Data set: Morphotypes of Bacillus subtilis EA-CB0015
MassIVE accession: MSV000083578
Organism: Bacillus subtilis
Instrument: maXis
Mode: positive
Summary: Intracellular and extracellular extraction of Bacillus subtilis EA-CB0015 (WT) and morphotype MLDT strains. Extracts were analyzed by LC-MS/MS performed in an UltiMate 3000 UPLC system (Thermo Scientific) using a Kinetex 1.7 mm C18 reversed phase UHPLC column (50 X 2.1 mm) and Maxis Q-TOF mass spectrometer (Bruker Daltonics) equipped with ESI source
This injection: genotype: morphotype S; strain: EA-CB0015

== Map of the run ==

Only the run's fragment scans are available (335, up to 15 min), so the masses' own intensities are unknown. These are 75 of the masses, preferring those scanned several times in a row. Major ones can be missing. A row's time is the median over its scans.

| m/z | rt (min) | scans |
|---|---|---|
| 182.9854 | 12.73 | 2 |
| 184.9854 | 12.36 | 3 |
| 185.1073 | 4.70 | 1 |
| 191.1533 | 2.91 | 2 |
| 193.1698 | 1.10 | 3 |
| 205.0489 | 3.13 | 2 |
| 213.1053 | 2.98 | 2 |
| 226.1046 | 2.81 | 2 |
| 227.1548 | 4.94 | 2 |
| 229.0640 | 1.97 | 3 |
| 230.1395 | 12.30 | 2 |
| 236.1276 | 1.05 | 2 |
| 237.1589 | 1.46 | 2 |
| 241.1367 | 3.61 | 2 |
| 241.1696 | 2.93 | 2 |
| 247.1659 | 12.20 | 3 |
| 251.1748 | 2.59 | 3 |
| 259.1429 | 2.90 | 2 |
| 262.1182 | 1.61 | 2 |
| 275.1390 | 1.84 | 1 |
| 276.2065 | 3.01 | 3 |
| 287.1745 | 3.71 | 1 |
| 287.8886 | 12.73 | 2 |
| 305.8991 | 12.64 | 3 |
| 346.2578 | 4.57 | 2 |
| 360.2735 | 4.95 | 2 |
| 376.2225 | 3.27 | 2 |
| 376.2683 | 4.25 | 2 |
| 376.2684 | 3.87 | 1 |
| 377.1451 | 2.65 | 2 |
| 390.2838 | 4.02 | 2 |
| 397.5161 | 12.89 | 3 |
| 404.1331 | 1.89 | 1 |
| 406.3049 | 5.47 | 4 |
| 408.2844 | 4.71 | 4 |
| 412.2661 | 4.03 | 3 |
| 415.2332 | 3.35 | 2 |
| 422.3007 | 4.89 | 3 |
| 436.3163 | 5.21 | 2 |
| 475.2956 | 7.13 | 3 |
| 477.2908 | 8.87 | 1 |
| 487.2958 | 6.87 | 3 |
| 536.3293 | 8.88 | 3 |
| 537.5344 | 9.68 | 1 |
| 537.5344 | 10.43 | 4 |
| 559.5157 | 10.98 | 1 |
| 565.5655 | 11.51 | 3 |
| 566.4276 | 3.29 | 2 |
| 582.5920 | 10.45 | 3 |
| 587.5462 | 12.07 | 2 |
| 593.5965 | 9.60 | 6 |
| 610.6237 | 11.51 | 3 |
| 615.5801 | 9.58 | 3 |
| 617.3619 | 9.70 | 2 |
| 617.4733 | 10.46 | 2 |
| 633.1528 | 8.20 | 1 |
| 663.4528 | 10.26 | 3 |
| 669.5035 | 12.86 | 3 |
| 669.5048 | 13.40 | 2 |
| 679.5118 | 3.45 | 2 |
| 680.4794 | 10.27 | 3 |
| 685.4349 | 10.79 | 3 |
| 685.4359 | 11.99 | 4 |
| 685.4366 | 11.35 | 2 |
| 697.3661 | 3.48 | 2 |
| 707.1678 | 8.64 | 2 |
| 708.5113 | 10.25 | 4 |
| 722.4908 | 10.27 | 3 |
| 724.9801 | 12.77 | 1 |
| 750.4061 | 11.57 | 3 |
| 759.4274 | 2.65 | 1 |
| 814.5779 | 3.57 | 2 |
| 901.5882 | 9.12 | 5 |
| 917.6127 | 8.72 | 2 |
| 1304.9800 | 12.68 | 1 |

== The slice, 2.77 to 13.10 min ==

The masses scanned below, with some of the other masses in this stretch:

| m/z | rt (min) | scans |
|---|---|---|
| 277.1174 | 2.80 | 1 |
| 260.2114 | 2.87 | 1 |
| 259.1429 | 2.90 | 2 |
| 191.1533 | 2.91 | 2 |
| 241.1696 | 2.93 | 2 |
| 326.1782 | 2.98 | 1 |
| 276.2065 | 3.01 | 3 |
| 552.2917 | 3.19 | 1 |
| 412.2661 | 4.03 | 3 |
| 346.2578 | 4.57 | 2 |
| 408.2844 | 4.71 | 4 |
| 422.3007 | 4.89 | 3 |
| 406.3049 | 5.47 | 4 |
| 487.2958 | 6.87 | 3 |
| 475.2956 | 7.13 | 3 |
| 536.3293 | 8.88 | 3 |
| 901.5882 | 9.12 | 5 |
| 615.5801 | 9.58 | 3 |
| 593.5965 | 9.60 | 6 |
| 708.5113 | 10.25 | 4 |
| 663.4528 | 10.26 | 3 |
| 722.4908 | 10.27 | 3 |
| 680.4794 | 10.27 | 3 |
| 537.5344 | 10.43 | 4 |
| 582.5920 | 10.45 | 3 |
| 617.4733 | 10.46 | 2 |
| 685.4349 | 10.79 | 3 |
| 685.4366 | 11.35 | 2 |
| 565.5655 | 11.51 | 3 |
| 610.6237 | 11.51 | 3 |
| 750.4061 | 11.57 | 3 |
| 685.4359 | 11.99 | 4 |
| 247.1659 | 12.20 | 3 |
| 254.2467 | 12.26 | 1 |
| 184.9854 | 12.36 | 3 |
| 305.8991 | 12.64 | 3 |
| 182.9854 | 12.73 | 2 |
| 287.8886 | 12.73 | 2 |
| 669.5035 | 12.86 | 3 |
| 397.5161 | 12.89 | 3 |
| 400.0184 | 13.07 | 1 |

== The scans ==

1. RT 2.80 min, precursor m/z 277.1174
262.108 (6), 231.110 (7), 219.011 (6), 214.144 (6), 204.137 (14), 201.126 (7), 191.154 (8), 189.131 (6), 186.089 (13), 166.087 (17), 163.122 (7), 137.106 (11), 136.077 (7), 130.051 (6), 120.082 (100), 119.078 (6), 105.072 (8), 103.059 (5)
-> Likely formula C14H16N2O4 ([M+H]+, ion C14H17N2O4+). Likely class: Carboxylic acids and derivatives.
Peak assignments: 120.082 C8H10N+ | 130.051 C5H8NO3+ | 136.077 C8H10NO+ | 166.087 C9H12NO2+

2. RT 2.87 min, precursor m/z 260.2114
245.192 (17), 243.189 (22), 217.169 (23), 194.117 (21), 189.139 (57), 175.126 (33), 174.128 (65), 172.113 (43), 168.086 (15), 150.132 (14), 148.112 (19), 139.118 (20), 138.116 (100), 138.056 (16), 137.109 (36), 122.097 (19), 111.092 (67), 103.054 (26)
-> Likely formula C16H25N3 ([M+H]+, ion C16H26N3+).
Peak assignments: 103.054 C8H7+ | 111.092 C6H11N2+ | 122.097 C8H12N+ | 148.112 C10H14N+ | 172.113 C12H14N+ loss of C4H12N2 | 174.128 C12H16N+ loss of C4H10N2 | 189.139 C12H17N2+ loss of C4H9N | 217.169 C14H21N2+ loss of C2H5N

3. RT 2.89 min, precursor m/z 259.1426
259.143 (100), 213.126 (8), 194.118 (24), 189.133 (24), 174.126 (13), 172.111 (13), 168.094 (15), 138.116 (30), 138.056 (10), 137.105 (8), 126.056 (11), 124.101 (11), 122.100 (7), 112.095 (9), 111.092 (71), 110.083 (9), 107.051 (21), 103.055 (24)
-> Likely formula C15H18N2O2 ([M+H]+, ion C15H19N2O2+). This scan alone may not settle the call.
Peak assignments: 103.055 C8H7+ | 111.092 C6H11N2+ | 126.056 C6H8NO2+ | 138.056 C7H8NO2+ | 194.118 C11H16NO2+ loss of C4H3N | 259.143 precursor

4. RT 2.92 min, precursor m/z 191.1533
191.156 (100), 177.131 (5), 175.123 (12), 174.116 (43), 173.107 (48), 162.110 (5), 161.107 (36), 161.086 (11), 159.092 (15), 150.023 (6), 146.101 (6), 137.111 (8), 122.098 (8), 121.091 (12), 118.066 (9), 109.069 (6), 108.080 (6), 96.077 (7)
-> Best ion formula, uncertain: C12H19N2+.

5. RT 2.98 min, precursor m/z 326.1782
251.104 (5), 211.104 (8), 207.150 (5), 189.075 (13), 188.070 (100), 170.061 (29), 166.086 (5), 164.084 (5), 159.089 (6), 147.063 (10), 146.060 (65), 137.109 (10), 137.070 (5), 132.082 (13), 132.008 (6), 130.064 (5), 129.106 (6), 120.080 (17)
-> By mass alone: 137.109 C8H13N2+, 132.082 C9H10N+. No formula scored well. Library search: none.

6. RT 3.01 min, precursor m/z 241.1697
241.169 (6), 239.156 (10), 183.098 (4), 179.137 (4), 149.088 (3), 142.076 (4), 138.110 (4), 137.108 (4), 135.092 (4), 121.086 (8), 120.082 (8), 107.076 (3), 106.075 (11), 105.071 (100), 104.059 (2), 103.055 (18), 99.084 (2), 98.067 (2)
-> Likely formula C16H20N2 ([M+H]+, ion C16H21N2+).
Possible structures for C16H20N2 [M+H]+ (probability): 1,2-bis(2-phenylethyl)hydrazine, c1ccc(CCNNCCc2ccccc2)cc1 0.10 | none of these 0.90
Peak assignments: 103.055 C8H7+ | 105.071 C8H9+ | 120.082 C8H10N+ | 241.169 precursor

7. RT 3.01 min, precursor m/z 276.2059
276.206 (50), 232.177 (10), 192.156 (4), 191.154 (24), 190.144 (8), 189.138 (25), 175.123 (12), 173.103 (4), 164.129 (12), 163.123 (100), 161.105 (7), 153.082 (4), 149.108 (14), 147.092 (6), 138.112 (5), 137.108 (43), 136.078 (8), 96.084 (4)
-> Best ion formula, uncertain: C16H26N3O+.
Peak assignments: 137.108 C8H13N2+ | 147.092 C9H11N2+ | 149.108 C9H13N2+ | 163.123 C10H15N2+ | 175.123 C11H15N2+ | 189.138 C12H17N2+ loss of C4H9NO | 191.154 C12H19N2+ loss of C4H7NO | 276.206 precursor

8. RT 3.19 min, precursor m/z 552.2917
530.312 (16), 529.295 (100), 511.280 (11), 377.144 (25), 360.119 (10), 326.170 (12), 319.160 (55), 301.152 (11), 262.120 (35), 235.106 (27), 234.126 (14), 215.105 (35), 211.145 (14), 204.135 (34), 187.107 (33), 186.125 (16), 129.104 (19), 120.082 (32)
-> By mass alone: 129.104 C6H13N2O+. No formula scored well. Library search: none.

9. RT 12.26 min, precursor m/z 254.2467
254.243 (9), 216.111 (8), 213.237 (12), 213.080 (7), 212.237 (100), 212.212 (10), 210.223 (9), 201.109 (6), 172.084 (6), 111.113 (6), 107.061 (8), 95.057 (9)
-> Best ion formula, uncertain: C16H32NO+. This scan alone may not settle the call.
Peak assignments: 210.223 C14H28N+ loss of C2H4O | 212.237 C14H30N+ loss of C2H2O

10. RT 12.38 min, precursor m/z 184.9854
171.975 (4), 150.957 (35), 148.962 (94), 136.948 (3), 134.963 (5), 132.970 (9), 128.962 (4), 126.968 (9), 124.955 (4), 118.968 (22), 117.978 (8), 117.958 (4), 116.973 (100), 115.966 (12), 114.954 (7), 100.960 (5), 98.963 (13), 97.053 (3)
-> Likely inorganic or metal-containing ion.

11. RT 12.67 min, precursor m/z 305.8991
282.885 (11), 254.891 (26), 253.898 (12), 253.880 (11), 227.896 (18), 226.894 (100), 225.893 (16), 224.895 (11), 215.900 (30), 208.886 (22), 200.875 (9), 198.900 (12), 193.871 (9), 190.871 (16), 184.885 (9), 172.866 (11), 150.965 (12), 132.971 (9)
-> Likely inorganic or metal-containing ion. This scan alone may not settle the call.

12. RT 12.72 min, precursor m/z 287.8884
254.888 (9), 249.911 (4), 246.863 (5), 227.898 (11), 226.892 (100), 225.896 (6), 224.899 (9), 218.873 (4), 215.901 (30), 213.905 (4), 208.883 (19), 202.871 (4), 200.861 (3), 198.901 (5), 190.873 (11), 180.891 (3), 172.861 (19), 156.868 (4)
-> Likely inorganic or metal-containing ion.

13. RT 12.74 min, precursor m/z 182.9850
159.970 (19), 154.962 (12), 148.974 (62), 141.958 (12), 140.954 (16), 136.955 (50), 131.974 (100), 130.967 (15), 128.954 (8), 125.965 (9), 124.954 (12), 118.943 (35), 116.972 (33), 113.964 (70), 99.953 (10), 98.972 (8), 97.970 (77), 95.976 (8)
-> Likely inorganic or metal-containing ion.

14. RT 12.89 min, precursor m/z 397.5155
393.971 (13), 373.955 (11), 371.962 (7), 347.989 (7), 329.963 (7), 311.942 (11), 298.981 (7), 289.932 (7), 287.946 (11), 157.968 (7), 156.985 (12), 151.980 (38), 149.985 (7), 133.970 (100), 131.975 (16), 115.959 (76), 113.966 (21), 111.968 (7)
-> Likely inorganic or metal-containing ion.

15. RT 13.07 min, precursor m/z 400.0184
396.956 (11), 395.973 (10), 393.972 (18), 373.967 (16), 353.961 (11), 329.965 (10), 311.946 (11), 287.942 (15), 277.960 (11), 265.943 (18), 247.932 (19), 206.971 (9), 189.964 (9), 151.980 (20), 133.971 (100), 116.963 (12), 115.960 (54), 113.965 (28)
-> Likely inorganic or metal-containing ion. This scan alone may not settle the call.

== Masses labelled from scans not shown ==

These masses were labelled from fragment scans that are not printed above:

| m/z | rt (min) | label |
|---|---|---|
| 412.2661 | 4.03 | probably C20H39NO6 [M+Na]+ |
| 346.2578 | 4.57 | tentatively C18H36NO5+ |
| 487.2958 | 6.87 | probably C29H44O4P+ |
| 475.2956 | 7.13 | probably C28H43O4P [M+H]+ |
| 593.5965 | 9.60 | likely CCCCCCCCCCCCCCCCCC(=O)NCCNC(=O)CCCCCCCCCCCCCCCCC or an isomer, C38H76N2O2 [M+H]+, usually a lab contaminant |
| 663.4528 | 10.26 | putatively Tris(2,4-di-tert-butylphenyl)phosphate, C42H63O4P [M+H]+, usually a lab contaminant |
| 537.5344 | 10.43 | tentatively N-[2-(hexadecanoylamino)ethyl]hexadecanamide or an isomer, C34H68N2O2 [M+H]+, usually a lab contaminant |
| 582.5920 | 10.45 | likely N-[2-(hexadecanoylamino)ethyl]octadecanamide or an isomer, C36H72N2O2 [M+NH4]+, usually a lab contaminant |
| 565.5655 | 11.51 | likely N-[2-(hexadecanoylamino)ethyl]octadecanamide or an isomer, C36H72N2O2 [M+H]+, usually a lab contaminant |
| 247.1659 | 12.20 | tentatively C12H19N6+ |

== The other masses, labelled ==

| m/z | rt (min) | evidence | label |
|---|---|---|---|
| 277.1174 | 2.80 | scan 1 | probably C14H16N2O4 [M+H]+ |
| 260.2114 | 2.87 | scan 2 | probably C16H25N3 [M+H]+ |
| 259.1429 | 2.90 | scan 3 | probably C15H18N2O2 [M+H]+ |
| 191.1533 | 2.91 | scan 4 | tentatively C12H19N2+ |
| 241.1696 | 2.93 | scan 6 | probably C16H20N2 [M+H]+ |
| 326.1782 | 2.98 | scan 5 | unassigned |
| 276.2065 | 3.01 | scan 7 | tentatively C16H26N3O+ |
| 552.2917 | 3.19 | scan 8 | unassigned |
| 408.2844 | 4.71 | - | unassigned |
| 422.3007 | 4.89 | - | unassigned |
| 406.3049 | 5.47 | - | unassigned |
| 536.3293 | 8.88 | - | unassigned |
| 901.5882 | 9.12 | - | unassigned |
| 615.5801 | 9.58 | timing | probably [M+Na]+ of the molecule that gives 593.5965 (C38H76N2O2), usually a lab contaminant |
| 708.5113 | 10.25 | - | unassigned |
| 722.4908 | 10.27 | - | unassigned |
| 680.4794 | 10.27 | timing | probably [M+NH4]+ of the molecule that gives 663.4528 (putatively Tris(2,4-di-tert-butylphenyl)phosphate), usually a lab contaminant |
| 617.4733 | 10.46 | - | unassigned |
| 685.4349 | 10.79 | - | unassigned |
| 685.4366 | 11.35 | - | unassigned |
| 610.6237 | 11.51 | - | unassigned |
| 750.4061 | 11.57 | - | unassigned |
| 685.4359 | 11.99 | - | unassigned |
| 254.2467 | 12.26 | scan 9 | tentatively C16H32NO+ |
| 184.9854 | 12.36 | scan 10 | probably an inorganic or metal-containing ion |
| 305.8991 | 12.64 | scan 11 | probably an inorganic or metal-containing ion |
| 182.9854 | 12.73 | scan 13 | probably an inorganic or metal-containing ion |
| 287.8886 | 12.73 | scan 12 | probably an inorganic or metal-containing ion |
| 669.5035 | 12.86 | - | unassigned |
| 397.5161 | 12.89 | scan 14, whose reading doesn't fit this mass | unassigned |
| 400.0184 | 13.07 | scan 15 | probably an inorganic or metal-containing ion |

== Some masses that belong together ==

- At 9.60 min, 2 masses probably come from one molecule, likely CCCCCCCCCCCCCCCCCC(=O)NCCNC(=O)CCCCCCCCCCCCCCCCC or an isomer (C38H76N2O2), usually a lab contaminant: 593.5965 [M+H]+ and 615.5801 [M+Na]+.
- At 10.26 min, 2 masses probably come from one molecule, putatively Tris(2,4-di-tert-butylphenyl)phosphate (C42H63O4P), usually a lab contaminant: 663.4528 [M+H]+ and 680.4794 [M+NH4]+.